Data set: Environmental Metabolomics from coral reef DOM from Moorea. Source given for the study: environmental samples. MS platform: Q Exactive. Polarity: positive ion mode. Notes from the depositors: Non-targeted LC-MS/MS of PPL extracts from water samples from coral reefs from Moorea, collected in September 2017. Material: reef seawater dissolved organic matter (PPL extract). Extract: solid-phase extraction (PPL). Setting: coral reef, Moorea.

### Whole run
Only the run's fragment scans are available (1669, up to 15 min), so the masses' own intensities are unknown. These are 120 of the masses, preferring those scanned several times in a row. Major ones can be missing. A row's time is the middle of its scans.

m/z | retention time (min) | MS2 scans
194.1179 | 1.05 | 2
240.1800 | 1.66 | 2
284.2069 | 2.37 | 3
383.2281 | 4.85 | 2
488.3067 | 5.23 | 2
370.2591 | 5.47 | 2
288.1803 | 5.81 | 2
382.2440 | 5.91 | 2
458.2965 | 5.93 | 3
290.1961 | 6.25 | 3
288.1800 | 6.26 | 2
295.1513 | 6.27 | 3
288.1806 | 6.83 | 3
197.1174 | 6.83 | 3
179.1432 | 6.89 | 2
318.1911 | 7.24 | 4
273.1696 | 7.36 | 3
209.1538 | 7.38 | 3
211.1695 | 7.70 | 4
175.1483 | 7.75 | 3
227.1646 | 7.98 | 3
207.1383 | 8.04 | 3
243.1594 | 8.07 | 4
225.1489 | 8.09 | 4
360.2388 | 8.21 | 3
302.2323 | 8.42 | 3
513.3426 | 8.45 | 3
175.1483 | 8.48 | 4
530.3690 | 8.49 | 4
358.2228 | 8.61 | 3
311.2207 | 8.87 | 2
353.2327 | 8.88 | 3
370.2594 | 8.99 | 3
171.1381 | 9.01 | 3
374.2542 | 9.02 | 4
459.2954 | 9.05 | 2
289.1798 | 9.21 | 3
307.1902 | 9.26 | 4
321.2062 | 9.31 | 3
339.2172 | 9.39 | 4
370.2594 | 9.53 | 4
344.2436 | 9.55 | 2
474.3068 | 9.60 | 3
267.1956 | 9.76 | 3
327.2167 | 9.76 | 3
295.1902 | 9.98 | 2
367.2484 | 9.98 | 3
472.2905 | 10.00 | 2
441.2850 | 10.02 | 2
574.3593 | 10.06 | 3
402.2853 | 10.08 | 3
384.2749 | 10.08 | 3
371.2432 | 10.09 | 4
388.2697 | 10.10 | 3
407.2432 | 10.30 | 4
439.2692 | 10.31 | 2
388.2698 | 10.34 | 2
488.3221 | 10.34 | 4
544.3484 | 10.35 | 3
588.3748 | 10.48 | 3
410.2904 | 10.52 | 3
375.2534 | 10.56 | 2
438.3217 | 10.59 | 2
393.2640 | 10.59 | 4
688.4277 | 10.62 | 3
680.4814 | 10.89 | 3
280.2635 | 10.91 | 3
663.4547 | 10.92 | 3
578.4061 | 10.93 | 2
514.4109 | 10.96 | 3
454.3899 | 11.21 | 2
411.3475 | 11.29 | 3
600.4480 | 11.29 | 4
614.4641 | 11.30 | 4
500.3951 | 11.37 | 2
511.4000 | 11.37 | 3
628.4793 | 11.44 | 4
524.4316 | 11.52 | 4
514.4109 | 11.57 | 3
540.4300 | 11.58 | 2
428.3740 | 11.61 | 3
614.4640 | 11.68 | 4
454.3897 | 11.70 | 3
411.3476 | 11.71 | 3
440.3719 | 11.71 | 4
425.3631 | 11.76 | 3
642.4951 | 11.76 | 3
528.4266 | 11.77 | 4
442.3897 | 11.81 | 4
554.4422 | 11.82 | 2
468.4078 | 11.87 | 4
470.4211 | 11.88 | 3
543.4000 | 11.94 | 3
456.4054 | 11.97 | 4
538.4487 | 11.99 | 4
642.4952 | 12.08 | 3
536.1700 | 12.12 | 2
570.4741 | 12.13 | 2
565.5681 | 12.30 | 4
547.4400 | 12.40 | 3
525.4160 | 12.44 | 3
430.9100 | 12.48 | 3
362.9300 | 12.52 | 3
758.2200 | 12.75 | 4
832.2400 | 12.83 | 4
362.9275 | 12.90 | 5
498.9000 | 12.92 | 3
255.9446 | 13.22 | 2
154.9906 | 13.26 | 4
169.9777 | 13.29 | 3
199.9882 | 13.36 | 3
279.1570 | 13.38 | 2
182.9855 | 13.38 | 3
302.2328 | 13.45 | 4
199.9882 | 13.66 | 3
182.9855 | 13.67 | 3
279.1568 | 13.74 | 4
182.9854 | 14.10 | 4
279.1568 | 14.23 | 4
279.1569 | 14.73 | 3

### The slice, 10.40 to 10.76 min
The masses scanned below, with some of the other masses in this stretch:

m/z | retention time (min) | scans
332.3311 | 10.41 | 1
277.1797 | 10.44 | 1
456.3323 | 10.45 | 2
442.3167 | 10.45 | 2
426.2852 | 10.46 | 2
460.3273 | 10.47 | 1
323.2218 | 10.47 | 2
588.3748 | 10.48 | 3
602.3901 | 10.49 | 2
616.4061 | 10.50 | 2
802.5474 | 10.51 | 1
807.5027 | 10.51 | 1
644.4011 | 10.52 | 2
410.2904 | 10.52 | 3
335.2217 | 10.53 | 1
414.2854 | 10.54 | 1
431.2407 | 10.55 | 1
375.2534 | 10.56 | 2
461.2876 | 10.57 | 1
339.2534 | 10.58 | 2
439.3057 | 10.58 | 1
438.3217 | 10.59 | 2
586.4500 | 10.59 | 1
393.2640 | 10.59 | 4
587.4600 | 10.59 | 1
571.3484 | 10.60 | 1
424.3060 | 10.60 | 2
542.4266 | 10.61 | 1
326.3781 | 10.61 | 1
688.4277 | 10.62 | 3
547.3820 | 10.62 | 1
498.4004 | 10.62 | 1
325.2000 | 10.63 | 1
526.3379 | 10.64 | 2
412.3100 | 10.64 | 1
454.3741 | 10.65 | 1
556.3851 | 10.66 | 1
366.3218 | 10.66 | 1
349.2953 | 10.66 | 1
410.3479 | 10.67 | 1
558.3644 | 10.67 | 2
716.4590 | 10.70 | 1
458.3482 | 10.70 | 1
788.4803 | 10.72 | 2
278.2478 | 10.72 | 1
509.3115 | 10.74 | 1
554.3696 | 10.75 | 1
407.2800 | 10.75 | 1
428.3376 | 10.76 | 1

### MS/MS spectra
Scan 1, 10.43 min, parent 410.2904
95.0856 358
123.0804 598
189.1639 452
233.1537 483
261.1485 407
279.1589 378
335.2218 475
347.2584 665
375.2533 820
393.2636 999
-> Assigned product ions: 393.2636 C23H37O5+, 375.2533 C23H35O4+, 347.2584 C22H35O3+, 123.0804 C8H11O+. Ion C23H40NO5+, likely [M+NH4]+ of C23H36O5; structure open. Estimated probability 0.98.

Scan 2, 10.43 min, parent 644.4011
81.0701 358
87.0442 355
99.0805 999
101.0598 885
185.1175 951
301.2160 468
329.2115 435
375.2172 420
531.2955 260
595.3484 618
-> Assigned ions: 595.3484 C32H51O10+, 185.1175 C10H17O3+, 101.0598 C5H9O2+, 99.0805 C6H11O+. Ion C33H58NO11+, likely [M+NH4]+ of C33H54O11; structure open. Estimated probability 0.77.
Candidates for C33H54O11 [M+NH4]+, with the chance of each: CC(C)(O)CCC(OC1CC(O)C(O)C(CO)O1)C(C)(O)C1CCC2(O)C3=CC(=O)C4CC(O)C(O)CC4(C)C3CCC12C, p=18%; CC(C)(O)CCC(O)C(C)(O)C1CCC2(O)C3=CC(=O)C4CC(OC5CC(O)C(O)C(CO)O5)C(O)CC4(C)C3CCC12C, p=9%; Cotylenin F, COCC1OC(OC2C3=C(C(C)C)CCC3(C)C=C3C(CCC3(O)COC)C(C)C2O)C(O)C(O)C1OC(C)(CO)C1CO1, p=8%; CC(C)(O)CCC(O)C(C)(O)C1CCC2(O)C3=CC(=O)C4CC(OC5OC(CO)C(O)C(O)C5O)CCC4(C)C3CCC12C, p=4%; something else, p=61%

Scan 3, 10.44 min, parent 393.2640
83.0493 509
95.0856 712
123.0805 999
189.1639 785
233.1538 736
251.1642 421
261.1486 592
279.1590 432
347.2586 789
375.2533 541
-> Appears at about the same time as scan 1, and the two masses fit one molecule, C23H36O5, as [M+NH4]+ there and [M+H]+ here. So this ion is probably C23H37O5+.

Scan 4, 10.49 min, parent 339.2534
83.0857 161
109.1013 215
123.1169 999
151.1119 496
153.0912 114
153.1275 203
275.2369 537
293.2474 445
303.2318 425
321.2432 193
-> Composition C20H35O4+; not identified further. Estimated probability 1.00.

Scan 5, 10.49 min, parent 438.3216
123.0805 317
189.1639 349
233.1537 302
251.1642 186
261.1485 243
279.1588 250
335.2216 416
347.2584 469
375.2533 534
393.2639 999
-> Neutral losses: C2H7N to 393.2639, C3H9NO2 to 347.2584. Assigned product ions: 393.2639 C23H37O5+, 375.2533 C23H35O4+, 347.2584 C22H35O3+. Ion formula probably C25H44NO5+. Estimated probability 0.85.

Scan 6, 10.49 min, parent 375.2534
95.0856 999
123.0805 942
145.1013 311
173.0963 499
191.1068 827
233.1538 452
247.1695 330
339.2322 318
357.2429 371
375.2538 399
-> Appears at about the same time as scan 1, and together they fit one molecule, C23H36O5, as [M+NH4]+ there and [M+H-H2O]+ here. So this ion is probably C23H35O4+.

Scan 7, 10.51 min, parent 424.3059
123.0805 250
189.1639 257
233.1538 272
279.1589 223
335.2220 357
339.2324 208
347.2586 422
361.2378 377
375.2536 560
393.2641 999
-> Composition C24H42NO5+; not identified further. Estimated probability 0.98.

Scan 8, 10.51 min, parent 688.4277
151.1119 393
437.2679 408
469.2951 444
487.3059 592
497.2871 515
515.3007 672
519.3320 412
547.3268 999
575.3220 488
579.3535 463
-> Formula: undetermined. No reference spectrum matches.

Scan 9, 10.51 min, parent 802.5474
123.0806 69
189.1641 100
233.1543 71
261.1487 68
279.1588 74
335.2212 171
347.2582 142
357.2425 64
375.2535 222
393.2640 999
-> Elutes with scan 1, and together they fit one molecule, C23H36O5, as [M+NH4]+ there and [2M+NH4]+ here. So this ion is probably C46H76NO10+.

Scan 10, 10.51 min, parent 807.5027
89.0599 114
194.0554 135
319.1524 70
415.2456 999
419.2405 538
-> Appears at about the same time as scan 1, and together they fit one molecule, C23H36O5, as [M+NH4]+ there and [2M+Na]+ here. So this ion is probably C46H72NaO10+.

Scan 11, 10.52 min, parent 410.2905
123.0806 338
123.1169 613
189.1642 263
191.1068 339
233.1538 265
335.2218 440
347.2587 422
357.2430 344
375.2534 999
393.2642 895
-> Assigned product ions: 393.2642 C23H37O5+, 375.2534 C23H35O4+, 357.2430 C23H33O3+, 347.2587 C22H35O3+, 335.2218 C20H31O4+, 191.1068 C12H15O2+. Ion C23H40NO5+, likely [M+NH4]+ of C23H36O5; structure open. Estimated probability 0.97.

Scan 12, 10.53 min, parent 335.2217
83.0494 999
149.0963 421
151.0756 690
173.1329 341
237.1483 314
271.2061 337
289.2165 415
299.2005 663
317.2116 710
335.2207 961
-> Composition C20H31O4+; not identified further. Estimated probability 1.00.

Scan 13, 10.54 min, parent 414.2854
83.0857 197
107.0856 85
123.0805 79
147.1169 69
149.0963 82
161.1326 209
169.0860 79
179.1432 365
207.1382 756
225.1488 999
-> Ion formula probably C22H40NO6+. Estimated probability 0.82.

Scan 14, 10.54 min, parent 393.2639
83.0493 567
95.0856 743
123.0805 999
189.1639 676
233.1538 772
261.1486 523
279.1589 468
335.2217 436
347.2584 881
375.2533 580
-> Comes out with scan 1, and together they fit one molecule, C23H36O5, as [M+NH4]+ there and [M+H]+ here. The ion is then C23H37O5+.

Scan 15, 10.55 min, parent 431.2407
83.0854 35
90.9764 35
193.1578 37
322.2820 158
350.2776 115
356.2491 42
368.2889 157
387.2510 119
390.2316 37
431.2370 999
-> Neutral losses: CO2 to 387.2510. Small ions: 83.0854 C6H11+. Formula: undetermined. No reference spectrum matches.

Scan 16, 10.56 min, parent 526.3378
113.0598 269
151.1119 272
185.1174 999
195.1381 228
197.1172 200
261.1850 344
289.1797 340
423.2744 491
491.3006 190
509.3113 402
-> Fragments: 509.3113 C28H45O8+, 423.2744 C24H39O6+, 185.1174 C10H17O3+. Ion C28H48NO8+, likely [M+NH4]+ of C28H44O8; structure open. Estimated probability 0.87.

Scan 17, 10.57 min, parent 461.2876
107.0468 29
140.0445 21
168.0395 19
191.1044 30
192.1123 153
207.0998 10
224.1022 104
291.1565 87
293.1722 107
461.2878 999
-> Ion C25H42NaO6+, likely [M+Na]+ of C25H42O6; structure open. Another ion of the same compound would help confirm this. Estimated probability 0.89.

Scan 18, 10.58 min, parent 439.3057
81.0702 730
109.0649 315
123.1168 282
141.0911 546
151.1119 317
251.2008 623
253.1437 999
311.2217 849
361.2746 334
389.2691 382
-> Comes out with scan 17, and together they fit one molecule, C25H42O6, as [M+Na]+ there and [M+H]+ here. That would make the ion C25H43O6+.

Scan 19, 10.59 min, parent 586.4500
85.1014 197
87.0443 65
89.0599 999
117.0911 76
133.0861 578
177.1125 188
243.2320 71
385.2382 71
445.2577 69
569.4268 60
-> Assigned ions: 133.0861 C6H13O3+, 89.0599 C4H9O2+. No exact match. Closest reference: Polidocanol, CCCCCCCCCCCCOCCOCCOCCOCCOCCOCCOCCOCCOCCO ([M+NH4]+ 600.4681), shifted by -14.0157 (-CH2). (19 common, 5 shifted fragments) Ion C29H64NO10+, neutral C29H60O10. Probably one CH2 fewer (demethylated form or lower homolog); the site is not known. Treat the relationship as a lead only.

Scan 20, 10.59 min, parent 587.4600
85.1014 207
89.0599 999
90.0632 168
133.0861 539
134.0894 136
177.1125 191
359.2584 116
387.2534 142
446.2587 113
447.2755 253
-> Small ions: 133.0861 C6H13O3+, 89.0599 C4H9O2+, 85.1014 C6H13+. Possible markers: 133.0861 (polyethylene glycol unit), 89.0599 (polyethylene glycol unit). Formula: undetermined. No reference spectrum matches.

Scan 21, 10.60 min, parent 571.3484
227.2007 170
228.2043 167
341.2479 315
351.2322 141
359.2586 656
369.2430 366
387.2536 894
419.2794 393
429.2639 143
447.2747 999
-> Ion formula probably C30H51O10+. Another ion of the same compound would help confirm this. Much of the strong signal is not assigned to this ion.

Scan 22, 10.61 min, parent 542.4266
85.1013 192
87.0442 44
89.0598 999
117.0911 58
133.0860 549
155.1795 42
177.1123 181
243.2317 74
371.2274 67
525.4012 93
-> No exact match. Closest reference: Polidocanol, CCCCCCCCCCCCOCCOCCOCCOCCOCCOCCOCCOCCOCCO ([M+NH4]+ 600.4681), shifted by -58.0419 (-C3H6O). 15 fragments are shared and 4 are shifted. Likely C27H56O9, observed as [M+NH4]+. The link is tentative.

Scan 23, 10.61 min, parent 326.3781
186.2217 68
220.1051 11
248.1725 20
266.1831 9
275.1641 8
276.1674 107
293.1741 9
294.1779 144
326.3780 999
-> Ion formula probably C22H48N+.

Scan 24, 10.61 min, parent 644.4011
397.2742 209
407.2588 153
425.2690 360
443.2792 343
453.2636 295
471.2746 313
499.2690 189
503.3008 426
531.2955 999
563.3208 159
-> Ion formula probably C33H58NO11+. A better scan would help confirm this. Much of the strong signal is not assigned to this ion.

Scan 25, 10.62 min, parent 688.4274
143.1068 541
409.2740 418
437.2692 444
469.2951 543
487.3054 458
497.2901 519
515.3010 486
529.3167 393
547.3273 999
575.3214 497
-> Small ions: 143.1068 C8H15O2+. Formula: undetermined. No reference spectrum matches.

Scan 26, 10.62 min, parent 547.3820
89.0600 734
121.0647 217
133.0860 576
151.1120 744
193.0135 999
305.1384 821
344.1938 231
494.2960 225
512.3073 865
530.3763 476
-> Elutes with scan 22, and the two masses fit one molecule, C27H56O9, as [M+NH4]+ there and [M+Na]+ here. Going by this scan only: Small ions: 133.0860 C6H13O3+, 121.0647 C8H9O+, 89.0600 C4H9O2+. Possible markers: 133.0860 (polyethylene glycol unit), 89.0600 (polyethylene glycol unit). Formula: undetermined. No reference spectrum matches.

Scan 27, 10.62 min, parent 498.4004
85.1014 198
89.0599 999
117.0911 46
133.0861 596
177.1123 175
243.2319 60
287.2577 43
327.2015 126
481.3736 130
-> Neutral losses: NH3 to 481.3736. [M+NH4]+ of C25H52O8; a weak lead is CCCCCCCCCCCOCCOCCOCCOCCOCCOCCOCCO or something close to it. Estimated probability 0.56. Likely class: Organooxygen compounds.

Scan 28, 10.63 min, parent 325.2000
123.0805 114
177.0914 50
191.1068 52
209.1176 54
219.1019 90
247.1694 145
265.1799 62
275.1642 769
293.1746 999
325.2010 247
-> Neutral losses: CH4O to 293.1746. Candidate ion formulas, none certain: C18H29O5+ 0.83. If C18H29O5+: peaks explained: 293.1746 C17H25O4+, 275.1642 C17H23O3+, 265.1799 C16H25O3+, 247.1694 C16H23O2+, 209.1176 C12H17O3+, 123.0805 C8H11O+. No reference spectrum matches. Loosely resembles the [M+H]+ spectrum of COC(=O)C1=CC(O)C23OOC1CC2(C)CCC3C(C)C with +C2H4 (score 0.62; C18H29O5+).

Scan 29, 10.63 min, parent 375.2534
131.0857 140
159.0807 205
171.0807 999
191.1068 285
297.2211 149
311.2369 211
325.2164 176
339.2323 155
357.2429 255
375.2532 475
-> This mass peaks at the same time as that of scan 1, and the two masses fit one molecule, C23H36O5, as [M+NH4]+ there and [M+H-H2O]+ here. So this ion is probably C23H35O4+.

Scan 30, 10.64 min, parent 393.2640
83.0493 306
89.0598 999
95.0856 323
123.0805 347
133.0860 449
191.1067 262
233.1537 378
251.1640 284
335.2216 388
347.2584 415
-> This mass peaks at the same time as that of scan 1, and together they fit one molecule, C23H36O5, as [M+NH4]+ there and [M+H]+ here. The ion is then C23H37O5+.

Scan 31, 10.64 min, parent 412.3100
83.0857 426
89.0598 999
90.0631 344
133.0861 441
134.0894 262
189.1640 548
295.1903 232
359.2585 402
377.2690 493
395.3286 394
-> Small ions: 133.0861 C6H13O3+, 89.0598 C4H9O2+, 83.0857 C6H11+. Possible markers: 133.0861 (polyethylene glycol unit), 89.0598 (polyethylene glycol unit). Formula: undetermined. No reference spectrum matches.

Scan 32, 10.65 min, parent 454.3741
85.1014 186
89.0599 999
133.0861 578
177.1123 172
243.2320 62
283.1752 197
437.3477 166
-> Neutral losses: NH3 to 437.3477. Assigned product ions: 437.3477 C23H49O7+, 283.1752 C12H27O7+, 177.1123 C8H17O4+, 133.0861 C6H13O3+, 89.0599 C4H9O2+, 85.1014 C6H13+. [M+NH4]+ of C23H48O7; a weak lead is CCCCCCCCCCCOCCOCCOCCOCCOCCOCCO or something close to it. Estimated probability 0.66. Likely class: Organooxygen compounds.

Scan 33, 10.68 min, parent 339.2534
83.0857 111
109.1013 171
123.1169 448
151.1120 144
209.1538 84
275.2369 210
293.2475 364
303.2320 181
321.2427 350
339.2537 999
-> Ion C20H35O4+, likely [M+H]+ of C20H34O4; structure open. Estimated probability 0.81.

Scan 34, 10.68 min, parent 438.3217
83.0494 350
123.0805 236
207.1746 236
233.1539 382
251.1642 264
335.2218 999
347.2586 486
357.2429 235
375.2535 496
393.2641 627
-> Neutral losses: C2H7N to 393.2641, C3H9NO2 to 347.2586. Peaks explained: 393.2641 C23H37O5+, 375.2535 C23H35O4+, 347.2586 C22H35O3+, 335.2218 C20H31O4+. Ion formula probably C25H44NO5+. Estimated probability 0.85.

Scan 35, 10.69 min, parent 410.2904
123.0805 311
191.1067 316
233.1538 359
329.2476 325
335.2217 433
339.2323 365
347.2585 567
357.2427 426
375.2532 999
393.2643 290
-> Ion C23H40NO5+, likely [M+NH4]+ of C23H36O5; structure open. Estimated probability 0.94.

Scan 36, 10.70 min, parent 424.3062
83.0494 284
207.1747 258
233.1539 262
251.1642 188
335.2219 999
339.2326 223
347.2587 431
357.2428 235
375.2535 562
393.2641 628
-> Composition C24H42NO5+; not identified further. Estimated probability 0.98.

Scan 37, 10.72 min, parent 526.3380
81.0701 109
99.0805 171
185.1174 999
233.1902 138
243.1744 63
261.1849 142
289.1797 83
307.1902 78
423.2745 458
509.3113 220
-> Ion C28H48NO8+, likely [M+NH4]+ of C28H44O8; structure open. Estimated probability 0.93.

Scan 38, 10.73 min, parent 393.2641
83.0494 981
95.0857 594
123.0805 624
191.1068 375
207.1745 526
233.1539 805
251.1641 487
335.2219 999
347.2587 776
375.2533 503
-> This mass peaks at the same time as that of scan 1, and together they fit one molecule, C23H36O5, as [M+NH4]+ there and [M+H]+ here. So this ion is probably C23H37O5+.

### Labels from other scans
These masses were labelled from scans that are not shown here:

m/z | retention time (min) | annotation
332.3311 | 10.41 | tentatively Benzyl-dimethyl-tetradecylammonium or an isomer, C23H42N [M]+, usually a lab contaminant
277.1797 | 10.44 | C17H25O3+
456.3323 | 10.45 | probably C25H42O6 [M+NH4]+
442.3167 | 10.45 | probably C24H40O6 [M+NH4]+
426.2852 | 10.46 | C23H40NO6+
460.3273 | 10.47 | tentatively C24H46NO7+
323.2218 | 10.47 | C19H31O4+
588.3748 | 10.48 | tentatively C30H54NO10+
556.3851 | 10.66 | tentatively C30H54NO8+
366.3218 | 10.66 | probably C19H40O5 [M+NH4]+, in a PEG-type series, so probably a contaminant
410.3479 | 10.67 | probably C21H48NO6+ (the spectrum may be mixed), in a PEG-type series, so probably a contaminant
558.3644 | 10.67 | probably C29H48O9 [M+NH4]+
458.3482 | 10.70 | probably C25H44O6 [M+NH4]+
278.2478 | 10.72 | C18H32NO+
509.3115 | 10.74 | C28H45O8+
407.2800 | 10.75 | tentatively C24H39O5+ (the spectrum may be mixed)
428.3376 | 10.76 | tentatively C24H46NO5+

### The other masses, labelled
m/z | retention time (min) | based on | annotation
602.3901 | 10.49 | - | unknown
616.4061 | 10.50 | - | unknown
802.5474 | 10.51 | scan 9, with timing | probably [2M+NH4]+ of the molecule that gives 410.2904 (C23H36O5)
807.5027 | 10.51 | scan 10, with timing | probably [2M+Na]+ of the molecule that gives 410.2904 (C23H36O5)
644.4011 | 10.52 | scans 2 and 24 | probably C33H54O11 [M+NH4]+
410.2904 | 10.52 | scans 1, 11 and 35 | probably C23H36O5 [M+NH4]+
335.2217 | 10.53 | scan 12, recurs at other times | C20H31O4+ (perhaps background, or a peak's tail)
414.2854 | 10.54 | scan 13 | tentatively C22H40NO6+
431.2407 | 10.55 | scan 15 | unknown
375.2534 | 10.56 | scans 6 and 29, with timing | probably [M+H-H2O]+ of the molecule that gives 410.2904 (C23H36O5)
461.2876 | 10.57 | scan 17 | probably C25H42O6 [M+Na]+
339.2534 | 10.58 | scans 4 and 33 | probably C20H34O4 [M+H]+
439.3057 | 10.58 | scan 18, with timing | probably [M+H]+ of the molecule that gives 461.2876 (C25H42O6)
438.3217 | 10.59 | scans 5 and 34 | tentatively C25H44NO5+
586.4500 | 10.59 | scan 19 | probably C29H60O10 [M+NH4]+
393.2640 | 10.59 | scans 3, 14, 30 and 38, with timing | probably [M+H]+ of the molecule that gives 410.2904 (C23H36O5)
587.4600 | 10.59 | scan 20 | unknown
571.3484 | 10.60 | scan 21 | tentatively C30H51O10+ (the spectrum may be mixed)
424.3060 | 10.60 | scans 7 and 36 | C24H42NO5+
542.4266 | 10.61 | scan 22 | probably C27H56O9 [M+NH4]+, in a PEG-type series, so probably a contaminant
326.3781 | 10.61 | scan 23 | tentatively C22H48N+
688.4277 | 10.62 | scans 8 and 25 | unknown
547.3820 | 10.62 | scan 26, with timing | probably [M+Na]+ of the molecule that gives 542.4266 (C27H56O9), in a PEG-type series, so probably a contaminant
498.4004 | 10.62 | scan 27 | tentatively CCCCCCCCCCCOCCOCCOCCOCCOCCOCCOCCO or an isomer, C25H52O8 [M+NH4]+, usually a lab contaminant
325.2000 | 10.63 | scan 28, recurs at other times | unknown (perhaps background, or a peak's tail)
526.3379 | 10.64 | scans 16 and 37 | probably C28H44O8 [M+NH4]+
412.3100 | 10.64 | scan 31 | unknown
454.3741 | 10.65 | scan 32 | tentatively CCCCCCCCCCCOCCOCCOCCOCCOCCOCCO or an isomer, C23H48O7 [M+NH4]+, usually a lab contaminant
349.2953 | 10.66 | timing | probably [M+H]+ of the molecule that gives 366.3218 (C19H40O5), in a PEG-type series, so probably a contaminant
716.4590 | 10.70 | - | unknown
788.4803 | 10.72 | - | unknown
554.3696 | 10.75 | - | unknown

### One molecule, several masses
- At 10.52 min, 5 masses probably come from one molecule, C23H36O5: 410.2904 [M+NH4]+, 393.2640 [M+H]+, 375.2534 [M+H-H2O]+, 807.5027 [2M+Na]+ and 802.5474 [2M+NH4]+.
- At 10.57 min, 2 masses probably come from one molecule, C25H42O6: 461.2876 [M+Na]+ and 439.3057 [M+H]+.
- At 10.61 min, 2 masses probably come from one molecule, C27H56O9, in a PEG-type series, so probably a contaminant: 542.4266 [M+NH4]+ and 547.3820 [M+Na]+.
- At 10.66 min, 2 masses probably come from one molecule, C19H40O5, in a PEG-type series, so probably a contaminant: 366.3218 [M+NH4]+ and 349.2953 [M+H]+.